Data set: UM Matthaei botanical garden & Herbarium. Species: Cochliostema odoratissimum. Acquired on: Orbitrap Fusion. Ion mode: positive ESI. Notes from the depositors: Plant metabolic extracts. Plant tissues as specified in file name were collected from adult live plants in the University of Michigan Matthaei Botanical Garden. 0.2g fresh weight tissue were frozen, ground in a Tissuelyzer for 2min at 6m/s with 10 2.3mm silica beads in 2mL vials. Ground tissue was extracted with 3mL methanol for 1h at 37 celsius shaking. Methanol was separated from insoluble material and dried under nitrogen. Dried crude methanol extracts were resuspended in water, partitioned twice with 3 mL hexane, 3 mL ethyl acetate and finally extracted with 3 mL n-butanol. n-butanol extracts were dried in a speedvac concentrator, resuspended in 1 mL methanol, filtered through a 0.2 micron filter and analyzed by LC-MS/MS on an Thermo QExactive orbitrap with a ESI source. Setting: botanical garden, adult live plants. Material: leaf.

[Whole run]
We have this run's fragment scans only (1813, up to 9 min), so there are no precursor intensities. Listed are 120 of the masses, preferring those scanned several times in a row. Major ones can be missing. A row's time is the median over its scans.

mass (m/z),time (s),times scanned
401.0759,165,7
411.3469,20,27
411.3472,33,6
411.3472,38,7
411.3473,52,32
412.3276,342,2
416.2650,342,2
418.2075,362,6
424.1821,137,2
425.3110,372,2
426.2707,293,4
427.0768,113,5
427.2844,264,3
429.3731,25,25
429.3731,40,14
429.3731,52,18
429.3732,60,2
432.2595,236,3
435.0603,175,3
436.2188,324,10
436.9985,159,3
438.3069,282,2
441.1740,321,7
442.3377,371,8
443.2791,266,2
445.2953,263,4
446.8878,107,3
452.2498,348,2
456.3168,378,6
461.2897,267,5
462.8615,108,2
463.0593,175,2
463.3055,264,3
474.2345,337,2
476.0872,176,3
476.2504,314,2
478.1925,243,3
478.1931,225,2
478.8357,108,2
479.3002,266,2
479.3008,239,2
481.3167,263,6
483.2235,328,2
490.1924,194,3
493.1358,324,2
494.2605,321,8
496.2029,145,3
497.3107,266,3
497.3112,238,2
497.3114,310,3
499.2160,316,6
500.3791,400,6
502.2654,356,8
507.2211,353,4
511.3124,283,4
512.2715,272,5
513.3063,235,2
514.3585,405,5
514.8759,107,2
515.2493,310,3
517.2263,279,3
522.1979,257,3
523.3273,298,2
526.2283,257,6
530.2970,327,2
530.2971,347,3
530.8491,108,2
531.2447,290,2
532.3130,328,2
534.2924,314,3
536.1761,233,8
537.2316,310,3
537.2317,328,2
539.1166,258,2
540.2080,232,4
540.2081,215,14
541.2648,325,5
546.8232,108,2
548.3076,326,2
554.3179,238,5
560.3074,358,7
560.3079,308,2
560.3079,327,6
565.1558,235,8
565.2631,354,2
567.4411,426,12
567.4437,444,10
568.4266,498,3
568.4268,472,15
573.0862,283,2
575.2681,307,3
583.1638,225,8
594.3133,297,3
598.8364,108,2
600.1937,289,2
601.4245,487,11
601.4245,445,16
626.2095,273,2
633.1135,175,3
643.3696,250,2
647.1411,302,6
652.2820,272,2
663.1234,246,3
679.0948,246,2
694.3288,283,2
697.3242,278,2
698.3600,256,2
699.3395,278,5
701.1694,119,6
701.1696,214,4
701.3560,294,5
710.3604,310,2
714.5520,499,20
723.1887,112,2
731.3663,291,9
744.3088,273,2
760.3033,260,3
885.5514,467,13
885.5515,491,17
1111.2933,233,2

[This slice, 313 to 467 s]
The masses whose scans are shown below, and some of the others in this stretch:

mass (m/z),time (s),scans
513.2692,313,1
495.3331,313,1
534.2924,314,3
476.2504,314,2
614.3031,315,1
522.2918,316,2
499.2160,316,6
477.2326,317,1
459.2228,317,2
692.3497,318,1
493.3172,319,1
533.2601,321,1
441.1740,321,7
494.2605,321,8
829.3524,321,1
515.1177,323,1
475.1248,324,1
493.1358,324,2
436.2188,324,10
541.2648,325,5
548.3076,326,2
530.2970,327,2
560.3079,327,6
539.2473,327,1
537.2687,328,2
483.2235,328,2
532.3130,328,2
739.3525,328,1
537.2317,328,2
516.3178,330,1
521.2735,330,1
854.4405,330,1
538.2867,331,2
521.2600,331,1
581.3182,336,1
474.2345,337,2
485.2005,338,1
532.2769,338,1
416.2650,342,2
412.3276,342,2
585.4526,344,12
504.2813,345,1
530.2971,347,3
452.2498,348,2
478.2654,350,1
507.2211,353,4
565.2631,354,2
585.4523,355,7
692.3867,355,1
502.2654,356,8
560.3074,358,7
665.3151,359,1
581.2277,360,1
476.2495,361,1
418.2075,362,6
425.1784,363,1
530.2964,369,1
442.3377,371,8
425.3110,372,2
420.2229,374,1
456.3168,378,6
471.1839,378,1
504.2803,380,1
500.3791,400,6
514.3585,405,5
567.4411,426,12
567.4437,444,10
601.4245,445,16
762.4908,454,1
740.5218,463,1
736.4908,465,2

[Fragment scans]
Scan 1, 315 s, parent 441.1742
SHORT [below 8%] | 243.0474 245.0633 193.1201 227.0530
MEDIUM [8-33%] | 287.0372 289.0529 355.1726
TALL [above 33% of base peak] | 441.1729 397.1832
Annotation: Ion C19H30NaO10+, likely [M+Na]+ of C19H30O10; structure open. (p = 0.95).
Annotated peaks:
193.1201 C10H18NaO2+
227.0530 C8H12NaO6+
243.0474 C8H12NaO7+
245.0633 C8H14NaO7+
287.0372 C9H12NaO9+
289.0529 C9H14NaO9+
355.1726 C16H28NaO7+
397.1832 C18H30NaO8+
441.1729 C19H30NaO10+ precursor

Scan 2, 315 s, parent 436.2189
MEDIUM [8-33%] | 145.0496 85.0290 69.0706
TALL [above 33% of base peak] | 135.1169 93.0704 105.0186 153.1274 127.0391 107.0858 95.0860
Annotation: Elutes with scan 1, and the two masses fit one molecule, C19H30O10, as [M+Na]+ there and [M+NH4]+ here. That would make the ion C19H34NO10+.
Annotated peaks:
69.0706 C5H9+
85.0290 C4H5O2+
93.0704 C7H9+
95.0860 C7H11+
107.0858 C8H11+
127.0391 C6H7O3+
135.1169 C10H15+
145.0496 C6H9O4+
153.1274 C10H17O+

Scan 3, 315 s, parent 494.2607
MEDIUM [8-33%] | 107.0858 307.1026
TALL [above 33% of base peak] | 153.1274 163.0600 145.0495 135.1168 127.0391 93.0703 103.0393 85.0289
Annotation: Ion C22H40NO11+, likely [M+NH4]+ of C22H36O11; structure open. (p = 0.98).
Annotated peaks:
85.0289 C4H5O2+
93.0703 C7H9+
103.0393 C4H7O3+
107.0858 C8H11+
127.0391 C6H7O3+
135.1168 C10H15+
145.0495 C6H9O4+
153.1274 C10H17O+
163.0600 C6H11O5+
307.1026 C12H19O9+

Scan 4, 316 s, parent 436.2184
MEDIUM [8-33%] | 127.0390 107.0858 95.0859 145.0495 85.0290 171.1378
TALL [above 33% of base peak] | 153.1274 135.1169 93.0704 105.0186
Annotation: Comes out with scan 1, and together they fit one molecule, C19H30O10, as [M+Na]+ there and [M+NH4]+ here. So this ion is probably C19H34NO10+.
Annotated peaks:
85.0290 C4H5O2+
93.0704 C7H9+
95.0859 C7H11+
107.0858 C8H11+
127.0390 C6H7O3+
135.1169 C10H15+
145.0495 C6H9O4+
153.1274 C10H17O+

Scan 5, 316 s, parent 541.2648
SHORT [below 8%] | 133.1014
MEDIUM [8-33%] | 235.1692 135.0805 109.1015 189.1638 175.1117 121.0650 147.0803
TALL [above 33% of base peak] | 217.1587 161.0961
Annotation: Composition C27H41O11+; not identified further. (p = 0.99).
Annotated peaks:
109.1015 C8H13+
121.0650 C8H9O+
133.1014 C10H13+
135.0805 C9H11O+
147.0803 C10H11O+
161.0961 C11H13O+
175.1117 C12H15O+
189.1638 C14H21+
217.1587 C15H21O+
235.1692 C15H23O2+

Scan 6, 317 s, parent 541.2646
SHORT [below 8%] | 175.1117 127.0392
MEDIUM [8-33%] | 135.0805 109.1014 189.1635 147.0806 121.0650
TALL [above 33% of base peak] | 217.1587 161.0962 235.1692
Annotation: Composition C27H41O11+; not identified further. (p = 0.99).
Annotated peaks:
109.1014 C8H13+
121.0650 C8H9O+
127.0392 C6H7O3+
135.0805 C9H11O+
147.0806 C10H11O+
161.0962 C11H13O+
175.1117 C12H15O+
189.1635 C14H21+
217.1587 C15H21O+
235.1692 C15H23O2+

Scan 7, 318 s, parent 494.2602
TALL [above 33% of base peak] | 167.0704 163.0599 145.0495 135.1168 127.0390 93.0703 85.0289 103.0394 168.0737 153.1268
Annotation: Ion C22H40NO11+, likely [M+NH4]+ of C22H36O11; structure open. (p = 0.97).
Annotated peaks:
85.0289 C4H5O2+
93.0703 C7H9+
103.0394 C4H7O3+
127.0390 C6H7O3+
135.1168 C10H15+
145.0495 C6H9O4+
153.1268 C10H17O+
163.0599 C6H11O5+
167.0704 C9H11O3+

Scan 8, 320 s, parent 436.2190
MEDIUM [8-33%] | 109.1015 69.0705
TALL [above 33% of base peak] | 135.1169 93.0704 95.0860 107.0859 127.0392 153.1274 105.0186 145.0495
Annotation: Appears at about the same time as scan 1, and the two masses fit one molecule, C19H30O10, as [M+Na]+ there and [M+NH4]+ here. The ion is then C19H34NO10+.
Annotated peaks:
69.0705 C5H9+
93.0704 C7H9+
95.0860 C7H11+
107.0859 C8H11+
109.1015 C8H13+
127.0392 C6H7O3+
135.1169 C10H15+
145.0495 C6H9O4+
153.1274 C10H17O+

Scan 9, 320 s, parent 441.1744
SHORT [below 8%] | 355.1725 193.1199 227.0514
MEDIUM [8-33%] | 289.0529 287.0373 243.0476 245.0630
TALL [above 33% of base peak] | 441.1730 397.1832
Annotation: Ion C19H30NaO10+, likely [M+Na]+ of C19H30O10; structure open. (p = 0.97).
Annotated peaks:
193.1199 C10H18NaO2+
243.0476 C8H12NaO7+
245.0630 C8H14NaO7+
287.0373 C9H12NaO9+
289.0529 C9H14NaO9+
355.1725 C16H28NaO7+
397.1832 C18H30NaO8+
441.1730 C19H30NaO10+ precursor

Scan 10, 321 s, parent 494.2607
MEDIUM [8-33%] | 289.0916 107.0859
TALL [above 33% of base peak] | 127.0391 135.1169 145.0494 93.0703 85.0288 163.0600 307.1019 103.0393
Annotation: Ion C22H40NO11+, likely [M+NH4]+ of C22H36O11; structure open. (p = 0.99).
Annotated peaks:
85.0288 C4H5O2+
93.0703 C7H9+
103.0393 C4H7O3+
107.0859 C8H11+
127.0391 C6H7O3+
135.1169 C10H15+
145.0494 C6H9O4+
163.0600 C6H11O5+
289.0916 C12H17O8+
307.1019 C12H19O9+

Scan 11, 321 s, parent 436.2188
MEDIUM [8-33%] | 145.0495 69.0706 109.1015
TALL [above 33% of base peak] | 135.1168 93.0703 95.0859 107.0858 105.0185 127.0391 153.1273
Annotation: Appears at about the same time as scan 1, and the two masses fit one molecule, C19H30O10, as [M+Na]+ there and [M+NH4]+ here. So this ion is probably C19H34NO10+.
Annotated peaks:
69.0706 C5H9+
93.0703 C7H9+
95.0859 C7H11+
107.0858 C8H11+
109.1015 C8H13+
127.0391 C6H7O3+
135.1168 C10H15+
145.0495 C6H9O4+
153.1273 C10H17O+

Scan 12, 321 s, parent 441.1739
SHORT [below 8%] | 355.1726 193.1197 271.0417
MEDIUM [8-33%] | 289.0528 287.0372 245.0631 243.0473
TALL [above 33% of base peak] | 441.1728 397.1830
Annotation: Ion C19H30NaO10+, likely [M+Na]+ of C19H30O10; structure open. (p = 0.98).
Annotated peaks:
193.1197 C10H18NaO2+
243.0473 C8H12NaO7+
245.0631 C8H14NaO7+
271.0417 C9H12NaO8+
287.0372 C9H12NaO9+
289.0528 C9H14NaO9+
355.1726 C16H28NaO7+
397.1830 C18H30NaO8+
441.1728 C19H30NaO10+ precursor

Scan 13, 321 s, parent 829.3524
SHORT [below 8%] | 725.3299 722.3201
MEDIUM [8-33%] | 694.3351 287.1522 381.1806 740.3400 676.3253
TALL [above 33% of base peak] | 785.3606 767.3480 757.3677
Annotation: Mass differences fit CO2 to 785.3606.

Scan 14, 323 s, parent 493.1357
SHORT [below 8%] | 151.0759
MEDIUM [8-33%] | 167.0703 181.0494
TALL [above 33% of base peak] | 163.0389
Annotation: Ion formula probably C23H25O12+. (p = 0.58).
Annotated peaks:
151.0759 C9H11O2+
163.0389 C9H7O3+
167.0703 C9H11O3+
181.0494 C9H9O4+

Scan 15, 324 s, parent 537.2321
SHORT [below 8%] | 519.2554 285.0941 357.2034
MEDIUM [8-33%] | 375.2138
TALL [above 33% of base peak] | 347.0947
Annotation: Ion C25H38NaO11+, likely [M+Na]+ of C25H38O11; structure open. (p = 0.98).
Possible structures for C25H38O11 [M+Na]+ (probability):
CC1=CC(=O)CC(C)(C)C1C=CC(C)OC1OC(COC(=O)CC(C)(O)CC(=O)O)C(O)C(O)C1O (in silico) 0.10
CC1=CC(=O)CC(C)(C)C1C=CC(C)OC1OC(CO)C(O)C(OC(=O)CC(C)(O)CC(=O)O)C1O (in silico) 0.06
other 0.84
Annotated peaks:
285.0941 C11H18NaO7+
347.0947 C12H20NaO10+
357.2034 C20H30NaO4+
375.2138 C20H32NaO5+

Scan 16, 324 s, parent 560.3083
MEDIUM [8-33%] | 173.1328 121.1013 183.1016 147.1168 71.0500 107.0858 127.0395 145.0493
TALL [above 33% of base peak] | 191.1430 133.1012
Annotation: Ion C27H46NO11+, likely [M+NH4]+ of C27H42O11; structure open. (p = 0.78).
Annotated peaks:
71.0500 C4H7O+
107.0858 C8H11+
121.1013 C9H13+
127.0395 C6H7O3+
133.1012 C10H13+
145.0493 C6H9O4+
147.1168 C11H15+
173.1328 C13H17+
183.1016 C10H15O3+
191.1430 C13H19O+

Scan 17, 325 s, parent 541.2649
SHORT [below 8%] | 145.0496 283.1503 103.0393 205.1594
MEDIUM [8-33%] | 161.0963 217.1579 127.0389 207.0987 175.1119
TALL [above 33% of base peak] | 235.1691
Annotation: Ion C27H41O11+, likely [M+H]+ of C27H40O11; structure open. (p = 0.85).
Annotated peaks:
103.0393 C4H7O3+
127.0389 C6H7O3+
145.0496 C6H9O4+
161.0963 C11H13O+
175.1119 C12H15O+
205.1594 C14H21O+
217.1579 C15H21O+
235.1691 C15H23O2+

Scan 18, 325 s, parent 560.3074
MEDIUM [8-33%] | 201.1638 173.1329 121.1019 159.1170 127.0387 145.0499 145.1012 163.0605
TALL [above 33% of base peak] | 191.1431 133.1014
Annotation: Ion C27H46NO11+, likely [M+NH4]+ of C27H42O11; structure open. (p = 0.79).
Annotated peaks:
121.1019 C9H13+
127.0387 C6H7O3+
133.1014 C10H13+
145.0499 C6H9O4+
145.1012 C11H13+
159.1170 C12H15+
163.0605 C6H11O5+
173.1329 C13H17+
191.1431 C13H19O+
201.1638 C15H21+

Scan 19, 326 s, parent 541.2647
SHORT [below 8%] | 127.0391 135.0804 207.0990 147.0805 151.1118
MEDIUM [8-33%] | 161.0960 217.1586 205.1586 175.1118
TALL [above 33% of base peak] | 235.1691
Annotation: Composition C27H41O11+; not identified further. (p = 0.99).
Annotated peaks:
127.0391 C6H7O3+
135.0804 C9H11O+
147.0805 C10H11O+
151.1118 C10H15O+
161.0960 C11H13O+
175.1118 C12H15O+
205.1586 C14H21O+
217.1586 C15H21O+
235.1691 C15H23O2+

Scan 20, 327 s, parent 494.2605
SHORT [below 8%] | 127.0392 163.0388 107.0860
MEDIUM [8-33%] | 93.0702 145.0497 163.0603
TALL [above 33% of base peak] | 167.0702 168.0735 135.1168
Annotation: Ion C22H40NO11+, likely [M+NH4]+ of C22H36O11; structure open. This scan alone may not settle the call. (p = 0.77).
Possible structures for C22H36O11 [M+NH4]+ (probability):
CC(C)=CCCC(C)=CC(=O)OC1OC(COC2OC(C)C(O)C(O)C2O)C(O)C(O)C1O 0.16
other 0.84
Annotated peaks:
93.0702 C7H9+
107.0860 C8H11+
127.0392 C6H7O3+
135.1168 C10H15+
145.0497 C6H9O4+
163.0388 C9H7O3+
163.0603 C6H11O5+
167.0702 C9H11O3+

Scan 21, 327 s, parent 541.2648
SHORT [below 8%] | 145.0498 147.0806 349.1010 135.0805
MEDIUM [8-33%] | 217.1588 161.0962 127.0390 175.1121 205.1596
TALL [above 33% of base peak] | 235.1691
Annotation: Ion C27H41O11+, likely [M+H]+ of C27H40O11; structure open. (p = 0.86).
Annotated peaks:
127.0390 C6H7O3+
135.0805 C9H11O+
145.0498 C6H9O4+
147.0806 C10H11O+
161.0962 C11H13O+
175.1121 C12H15O+
205.1596 C14H21O+
217.1588 C15H21O+
235.1691 C15H23O2+

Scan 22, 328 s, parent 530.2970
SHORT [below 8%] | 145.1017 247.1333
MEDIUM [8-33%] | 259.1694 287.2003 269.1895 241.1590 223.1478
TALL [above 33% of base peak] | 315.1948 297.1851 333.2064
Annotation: Ion C26H44NO10+, likely [M+NH4]+ of C26H40O10; structure open. Much of the strong signal is not assigned to this ion.

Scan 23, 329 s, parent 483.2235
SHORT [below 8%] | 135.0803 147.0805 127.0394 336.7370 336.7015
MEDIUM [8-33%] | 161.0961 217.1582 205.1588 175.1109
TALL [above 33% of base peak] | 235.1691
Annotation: Ion formula probably C22H36NaO10+. This scan alone may not settle the call. (p = 0.73).
Annotated peaks:
127.0394 C6H7O3+
135.0803 C9H11O+
147.0805 C10H11O+
161.0961 C11H13O+
175.1109 C12H15O+
205.1588 C14H21O+
217.1582 C15H21O+
235.1691 C15H23O2+

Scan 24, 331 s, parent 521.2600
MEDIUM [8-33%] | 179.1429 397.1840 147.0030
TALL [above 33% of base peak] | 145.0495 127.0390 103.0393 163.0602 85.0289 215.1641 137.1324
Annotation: Ion C24H41O12+, likely [M+H]+ of C24H40O12; structure open. (p = 0.84).
Annotated peaks:
85.0289 C4H5O2+
103.0393 C4H7O3+
127.0390 C6H7O3+
137.1324 C10H17+
145.0495 C6H9O4+
163.0602 C6H11O5+
179.1429 C12H19O+
215.1641 C12H23O3+

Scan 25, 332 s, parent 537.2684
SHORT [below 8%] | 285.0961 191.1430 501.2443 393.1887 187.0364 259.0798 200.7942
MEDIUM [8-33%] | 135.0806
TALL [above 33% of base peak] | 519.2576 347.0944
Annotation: Ion formula probably C26H42NaO10+. (p = 0.51).
Possible structures for C26H42O10 [M+Na]+ (probability):
Albopilosin j, CC1C(=O)C23C(O)CC4C(C)(COC5OC(CO)C(O)C(O)C5O)CCCC4(C)C2CC(O)C1C3O 0.12
other 0.88
Annotated peaks:
135.0806 C9H11O+
187.0364 C9H8NaO3+
191.1430 C13H19O+
259.0798 C9H16NaO7+
347.0944 C12H20NaO10+
393.1887 C19H30NaO7+
519.2576 C26H40NaO9+

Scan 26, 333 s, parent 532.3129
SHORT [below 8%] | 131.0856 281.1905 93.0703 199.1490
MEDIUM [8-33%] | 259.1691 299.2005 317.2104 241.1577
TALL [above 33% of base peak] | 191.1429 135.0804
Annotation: [M+NH4]+ of C26H42O10; a weak lead is CC1(CCOC2OC(CO)C(O)C(O)C2O)CCC23OC2(C1)C(O)CC1C(C)(C(=O)O)CCCC13C or something close to it. This scan alone may not settle the call. (p = 0.54).
Possible structures for C26H42O10 [M+NH4]+ (probability):
CC1(CCOC2OC(CO)C(O)C(O)C2O)CCC23OC2(C1)C(O)CC1C(C)(C(=O)O)CCCC13C 0.16
CC1(CCOC2OC(CO)C(O)C(O)C2O)CCC2(O)C(CC(=O)C3C(C)(C(=O)O)CCCC32C)C1 0.05
CC12CCC3C(CC(O)C4C(C)(C(=O)O)CCCC34C)(C1)OC2COC1OC(CO)C(O)C(O)C1O 0.05
other 0.74
Annotated peaks:
93.0703 C7H9+
131.0856 C10H11+
135.0804 C9H11O+
191.1429 C13H19O+
199.1490 C15H19+
241.1577 C17H21O+
259.1691 C17H23O2+
281.1905 C20H25O+

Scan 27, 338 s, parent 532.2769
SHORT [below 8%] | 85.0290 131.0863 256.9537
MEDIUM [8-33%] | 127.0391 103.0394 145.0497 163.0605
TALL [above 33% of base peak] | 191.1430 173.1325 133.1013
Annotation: Ion C25H42NO11+, likely [M+NH4]+ of C25H38O11; structure open. (p = 0.95).
Possible structures for C25H38O11 [M+NH4]+ (probability):
CC1=CC(=O)CC(C)(C)C1C=CC(C)OC1OC(CO)C(O)C(OC(=O)CC(C)(O)CC(=O)O)C1O (in silico) 0.13
CC1=CC(=O)CC(C)(C)C1C=CC(C)OC1OC(COC(=O)CC(C)(O)CC(=O)O)C(O)C(O)C1O (in silico) 0.07
other 0.80
Annotated peaks:
85.0290 C4H5O2+
103.0394 C4H7O3+
127.0391 C6H7O3+
131.0863 C10H11+
133.1013 C10H13+
145.0497 C6H9O4+
163.0605 C6H11O5+
173.1325 C13H17+
191.1430 C13H19O+

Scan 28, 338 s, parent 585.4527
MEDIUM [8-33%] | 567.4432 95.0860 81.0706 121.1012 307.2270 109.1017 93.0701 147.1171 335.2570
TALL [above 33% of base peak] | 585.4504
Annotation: Ion formula probably C37H61O5+. (p = 0.74).
Annotated peaks:
81.0706 C6H9+
93.0701 C7H9+
95.0860 C7H11+
109.1017 C8H13+
121.1012 C9H13+
147.1171 C11H15+
307.2270 C19H31O3+
335.2570 C21H35O3+
567.4432 C37H59O4+
585.4504 C37H61O5+ precursor

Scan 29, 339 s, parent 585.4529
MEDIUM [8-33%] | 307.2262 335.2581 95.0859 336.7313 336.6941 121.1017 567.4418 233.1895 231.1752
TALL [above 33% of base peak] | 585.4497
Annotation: Ion formula probably C37H61O5+.
Annotated peaks:
95.0859 C7H11+
121.1017 C9H13+
231.1752 C16H23O+
233.1895 C16H25O+
307.2262 C19H31O3+
335.2581 C21H35O3+
567.4418 C37H59O4+
585.4497 C37H61O5+ precursor

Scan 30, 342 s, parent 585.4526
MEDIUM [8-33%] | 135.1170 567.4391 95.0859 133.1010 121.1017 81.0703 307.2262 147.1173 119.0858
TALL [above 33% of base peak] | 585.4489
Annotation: Ion formula probably C37H61O5+. (p = 0.74).
Annotated peaks:
81.0703 C6H9+
95.0859 C7H11+
119.0858 C9H11+
121.1017 C9H13+
133.1010 C10H13+
135.1170 C10H15+
147.1173 C11H15+
307.2262 C19H31O3+
567.4391 C37H59O4+
585.4489 C37H61O5+ precursor

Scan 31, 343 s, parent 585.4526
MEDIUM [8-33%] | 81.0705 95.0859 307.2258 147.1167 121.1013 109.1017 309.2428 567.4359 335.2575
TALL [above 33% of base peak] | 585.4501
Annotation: Ion formula probably C37H61O5+.
Annotated peaks:
81.0705 C6H9+
95.0859 C7H11+
109.1017 C8H13+
121.1013 C9H13+
147.1167 C11H15+
307.2258 C19H31O3+
309.2428 C19H33O3+
335.2575 C21H35O3+
585.4501 C37H61O5+ precursor

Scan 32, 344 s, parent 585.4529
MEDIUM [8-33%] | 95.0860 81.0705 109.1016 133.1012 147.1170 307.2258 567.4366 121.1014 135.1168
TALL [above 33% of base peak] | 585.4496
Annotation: Ion formula probably C37H61O5+.
Annotated peaks:
81.0705 C6H9+
95.0860 C7H11+
109.1016 C8H13+
121.1014 C9H13+
133.1012 C10H13+
135.1168 C10H15+
147.1170 C11H15+
307.2258 C19H31O3+
585.4496 C37H61O5+ precursor

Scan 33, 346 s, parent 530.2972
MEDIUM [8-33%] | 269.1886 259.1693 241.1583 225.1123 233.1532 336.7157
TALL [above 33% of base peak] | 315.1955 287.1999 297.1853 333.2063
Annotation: Ion C26H44NO10+, likely [M+NH4]+ of C26H40O10; structure open.

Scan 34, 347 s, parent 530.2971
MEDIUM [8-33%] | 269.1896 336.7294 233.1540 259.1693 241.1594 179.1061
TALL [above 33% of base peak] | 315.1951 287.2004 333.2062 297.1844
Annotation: Ion C26H44NO10+, likely [M+NH4]+ of C26H40O10; structure open. Much of the strong signal is not assigned to this ion.

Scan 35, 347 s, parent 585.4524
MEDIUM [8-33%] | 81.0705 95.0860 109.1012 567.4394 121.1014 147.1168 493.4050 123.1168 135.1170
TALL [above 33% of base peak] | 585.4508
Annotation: Ion formula probably C37H61O5+.
Annotated peaks:
81.0705 C6H9+
95.0860 C7H11+
109.1012 C8H13+
121.1014 C9H13+
123.1168 C9H15+
135.1170 C10H15+
147.1168 C11H15+
493.4050 C34H53O2+
567.4394 C37H59O4+
585.4508 C37H61O5+ precursor

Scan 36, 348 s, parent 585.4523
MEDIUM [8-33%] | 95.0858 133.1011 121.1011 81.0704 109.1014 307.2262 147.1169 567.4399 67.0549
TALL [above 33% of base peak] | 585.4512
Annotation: Ion formula probably C37H61O5+.
Annotated peaks:
67.0549 C5H7+
81.0704 C6H9+
95.0858 C7H11+
109.1014 C8H13+
121.1011 C9H13+
133.1011 C10H13+
147.1169 C11H15+
307.2262 C19H31O3+
567.4399 C37H59O4+
585.4512 C37H61O5+ precursor

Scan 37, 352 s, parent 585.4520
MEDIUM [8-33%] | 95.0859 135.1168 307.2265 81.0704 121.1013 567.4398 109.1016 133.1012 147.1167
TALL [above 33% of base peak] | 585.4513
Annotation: Ion formula probably C37H61O5+.
Annotated peaks:
81.0704 C6H9+
95.0859 C7H11+
109.1016 C8H13+
121.1013 C9H13+
133.1012 C10H13+
135.1168 C10H15+
147.1167 C11H15+
307.2265 C19H31O3+
567.4398 C37H59O4+
585.4513 C37H61O5+ precursor

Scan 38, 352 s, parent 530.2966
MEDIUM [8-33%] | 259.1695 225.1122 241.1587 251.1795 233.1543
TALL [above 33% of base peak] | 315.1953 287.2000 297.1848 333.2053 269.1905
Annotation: Ion C26H44NO10+, likely [M+NH4]+ of C26H40O10; structure open. (p = 0.98). Class: Prenol lipids.
Annotated peaks:
225.1122 C12H17O4+
233.1543 C15H21O2+
241.1587 C17H21O+
251.1795 C19H23+
259.1695 C17H23O2+
269.1905 C19H25O+
287.2000 C19H27O2+
333.2053 C20H29O4+

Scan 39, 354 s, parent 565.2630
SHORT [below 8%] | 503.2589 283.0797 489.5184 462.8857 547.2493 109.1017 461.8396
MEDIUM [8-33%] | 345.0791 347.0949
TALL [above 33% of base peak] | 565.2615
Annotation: Ion C27H42NaO11+, likely [M+Na]+ of C27H42O11; structure open. (p = 0.97).
Annotated peaks:
109.1017 C8H13+
283.0797 C11H16NaO7+
345.0791 C12H18NaO10+
347.0949 C12H20NaO10+
547.2493 C27H40NaO10+
565.2615 C27H42NaO11+ precursor

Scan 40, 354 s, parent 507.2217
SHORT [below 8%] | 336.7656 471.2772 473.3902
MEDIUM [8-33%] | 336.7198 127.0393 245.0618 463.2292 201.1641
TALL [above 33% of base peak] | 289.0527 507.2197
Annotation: Ion formula probably C24H36NaO10+. (p = 0.75).
Annotated peaks:
127.0393 C6H7O3+
201.1641 C15H21+
289.0527 C9H14NaO9+
463.2292 C23H36NaO8+
507.2197 C24H36NaO10+ precursor

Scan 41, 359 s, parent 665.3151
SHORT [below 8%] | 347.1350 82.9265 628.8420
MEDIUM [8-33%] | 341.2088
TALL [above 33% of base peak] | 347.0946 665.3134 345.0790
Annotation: Composition C32H50NaO13+; not identified further. (p = 0.94).
Annotated peaks:
341.2088 C20H30NaO3+
345.0790 C12H18NaO10+
347.0946 C12H20NaO10+
347.1350 C15H23O9+
665.3134 C32H50NaO13+ precursor

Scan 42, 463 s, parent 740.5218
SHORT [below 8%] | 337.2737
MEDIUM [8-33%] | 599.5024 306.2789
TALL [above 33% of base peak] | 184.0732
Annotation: Composition C41H75NO8P+; not identified further. (p = 1.00). Class: Glycerophospholipids.
Annotated peaks:
184.0732 C5H15NO4P+
306.2789 C20H36NO+
337.2737 C21H37O3+
599.5024 C39H67O4+

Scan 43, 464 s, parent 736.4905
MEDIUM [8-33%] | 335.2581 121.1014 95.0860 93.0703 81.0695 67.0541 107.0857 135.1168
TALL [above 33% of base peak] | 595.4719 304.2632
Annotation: Composition C41H71NO8P+; not identified further. (p = 1.00). Class: Glycerophospholipids.
Annotated peaks:
67.0541 C5H7+
81.0695 C6H9+
93.0703 C7H9+
95.0860 C7H11+
107.0857 C8H11+
121.1014 C9H13+
135.1168 C10H15+
304.2632 C20H34NO+
335.2581 C21H35O3+
595.4719 C39H63O4+

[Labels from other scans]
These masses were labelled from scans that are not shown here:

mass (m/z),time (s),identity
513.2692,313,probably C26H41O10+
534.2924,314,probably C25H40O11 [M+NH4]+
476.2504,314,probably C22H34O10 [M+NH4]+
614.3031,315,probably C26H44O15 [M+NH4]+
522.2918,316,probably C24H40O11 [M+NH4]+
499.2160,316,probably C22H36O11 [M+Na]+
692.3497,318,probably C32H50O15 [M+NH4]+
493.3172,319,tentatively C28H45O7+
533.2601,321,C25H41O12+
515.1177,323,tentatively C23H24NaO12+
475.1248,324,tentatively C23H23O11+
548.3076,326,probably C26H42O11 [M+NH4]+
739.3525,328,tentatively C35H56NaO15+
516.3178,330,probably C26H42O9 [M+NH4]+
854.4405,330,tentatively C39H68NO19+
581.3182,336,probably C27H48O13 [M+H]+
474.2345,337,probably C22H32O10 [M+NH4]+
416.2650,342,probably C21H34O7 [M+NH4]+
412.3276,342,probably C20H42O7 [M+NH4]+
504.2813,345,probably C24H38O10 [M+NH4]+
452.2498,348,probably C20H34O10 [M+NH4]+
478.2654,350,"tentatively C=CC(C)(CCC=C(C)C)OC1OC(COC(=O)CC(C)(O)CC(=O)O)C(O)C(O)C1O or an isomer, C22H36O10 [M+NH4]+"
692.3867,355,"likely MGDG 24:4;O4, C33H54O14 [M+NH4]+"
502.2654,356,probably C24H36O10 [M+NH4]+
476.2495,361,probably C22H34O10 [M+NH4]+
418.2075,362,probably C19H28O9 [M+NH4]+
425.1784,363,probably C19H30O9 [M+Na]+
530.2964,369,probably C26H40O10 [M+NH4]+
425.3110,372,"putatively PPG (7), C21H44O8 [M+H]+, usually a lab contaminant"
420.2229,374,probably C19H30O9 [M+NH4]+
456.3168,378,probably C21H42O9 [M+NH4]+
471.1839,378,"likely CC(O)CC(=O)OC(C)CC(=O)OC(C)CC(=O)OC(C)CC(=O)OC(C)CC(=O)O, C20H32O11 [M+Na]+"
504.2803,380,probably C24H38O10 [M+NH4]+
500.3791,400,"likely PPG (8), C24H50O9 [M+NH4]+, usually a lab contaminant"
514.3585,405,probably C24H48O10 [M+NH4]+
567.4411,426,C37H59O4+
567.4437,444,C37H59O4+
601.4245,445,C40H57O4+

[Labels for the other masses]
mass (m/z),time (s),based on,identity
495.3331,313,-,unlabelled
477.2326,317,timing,probably [M+H]+ of the molecule that gives 494.2605 (C22H36O11)
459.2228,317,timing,probably [M+H-H2O]+ of the molecule that gives 494.2605 (C22H36O11)
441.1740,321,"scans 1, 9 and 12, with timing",probably [M+Na]+ of the molecule that gives 436.2188 (C19H30O10)
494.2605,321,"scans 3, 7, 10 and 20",probably C22H36O11 [M+NH4]+
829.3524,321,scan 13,unlabelled
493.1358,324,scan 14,tentatively C23H25O12+
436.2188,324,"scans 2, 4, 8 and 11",probably C19H30O10 [M+NH4]+
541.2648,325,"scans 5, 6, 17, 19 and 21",probably C27H40O11 [M+H]+
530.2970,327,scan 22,probably C26H40O10 [M+NH4]+ (the spectrum may be mixed)
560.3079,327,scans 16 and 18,probably C27H42O11 [M+NH4]+
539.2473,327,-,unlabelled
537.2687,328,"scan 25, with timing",probably [M+Na]+ of the molecule that gives 532.3130 (C26H42O10)
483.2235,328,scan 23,tentatively C22H36NaO10+
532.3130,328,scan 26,"tentatively CC1(CCOC2OC(CO)C(O)C(O)C2O)CCC23OC2(C1)C(O)CC1C(C)(C(=O)O)CCCC13C or an isomer, C26H42O10 [M+NH4]+"
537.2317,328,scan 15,probably C25H38O11 [M+Na]+
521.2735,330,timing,probably [M+Na]+ of the molecule that gives 516.3178 (C26H42O9)
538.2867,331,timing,probably [M+NH4]+ of the molecule that gives 521.2600 (C24H40O12)
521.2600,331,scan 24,probably C24H40O12 [M+H]+
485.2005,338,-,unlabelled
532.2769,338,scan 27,probably C25H38O11 [M+NH4]+
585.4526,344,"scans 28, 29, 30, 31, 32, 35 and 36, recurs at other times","tentatively C37H61O5+ (perhaps background, or a peak's tail)"
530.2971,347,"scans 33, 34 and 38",probably C26H40O10 [M+NH4]+
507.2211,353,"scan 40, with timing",probably [M+Na]+ of the molecule that gives 502.2654 (C24H36O10)
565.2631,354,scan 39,probably C27H42O11 [M+Na]+
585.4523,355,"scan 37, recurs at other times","tentatively C37H61O5+ (perhaps background, or a peak's tail)"
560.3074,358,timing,probably [M+NH4]+ of the molecule that gives 565.2631 (C27H42O11)
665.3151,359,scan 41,C32H50NaO13+
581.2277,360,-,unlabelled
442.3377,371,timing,"probably [M+NH4]+ of the molecule that gives 425.3110 (putatively PPG (7)), usually a lab contaminant"
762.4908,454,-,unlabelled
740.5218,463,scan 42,C41H75NO8P+
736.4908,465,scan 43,C41H71NO8P+

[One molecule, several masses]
- At 321 s, 3 masses probably come from one molecule, C22H36O11: 494.2605 [M+NH4]+, 477.2326 [M+H]+ and 459.2228 [M+H-H2O]+.
- At 324 s, 2 masses probably come from one molecule, C19H30O10: 436.2188 [M+NH4]+ and 441.1740 [M+Na]+.
- At 328 s, 2 masses probably come from one molecule, tentatively CC1(CCOC2OC(CO)C(O)C(O)C2O)CCC23OC2(C1)C(O)CC1C(C)(C(=O)O)CCCC13C or an isomer (C26H42O10): 532.3130 [M+NH4]+ and 537.2687 [M+Na]+.
- At 330 s, 2 masses probably come from one molecule, C26H42O9: 516.3178 [M+NH4]+ and 521.2735 [M+Na]+.
- At 331 s, 2 masses probably come from one molecule, C24H40O12: 521.2600 [M+H]+ and 538.2867 [M+NH4]+.
- At 354 s, 2 masses probably come from one molecule, C27H42O11: 565.2631 [M+Na]+ and 560.3074 [M+NH4]+.
- At 356 s, 2 masses probably come from one molecule, C24H36O10: 502.2654 [M+NH4]+ and 507.2211 [M+Na]+.
- At 372 s, 2 masses probably come from one molecule, putatively PPG (7) (C21H44O8), usually a lab contaminant: 425.3110 [M+H]+ and 442.3377 [M+NH4]+.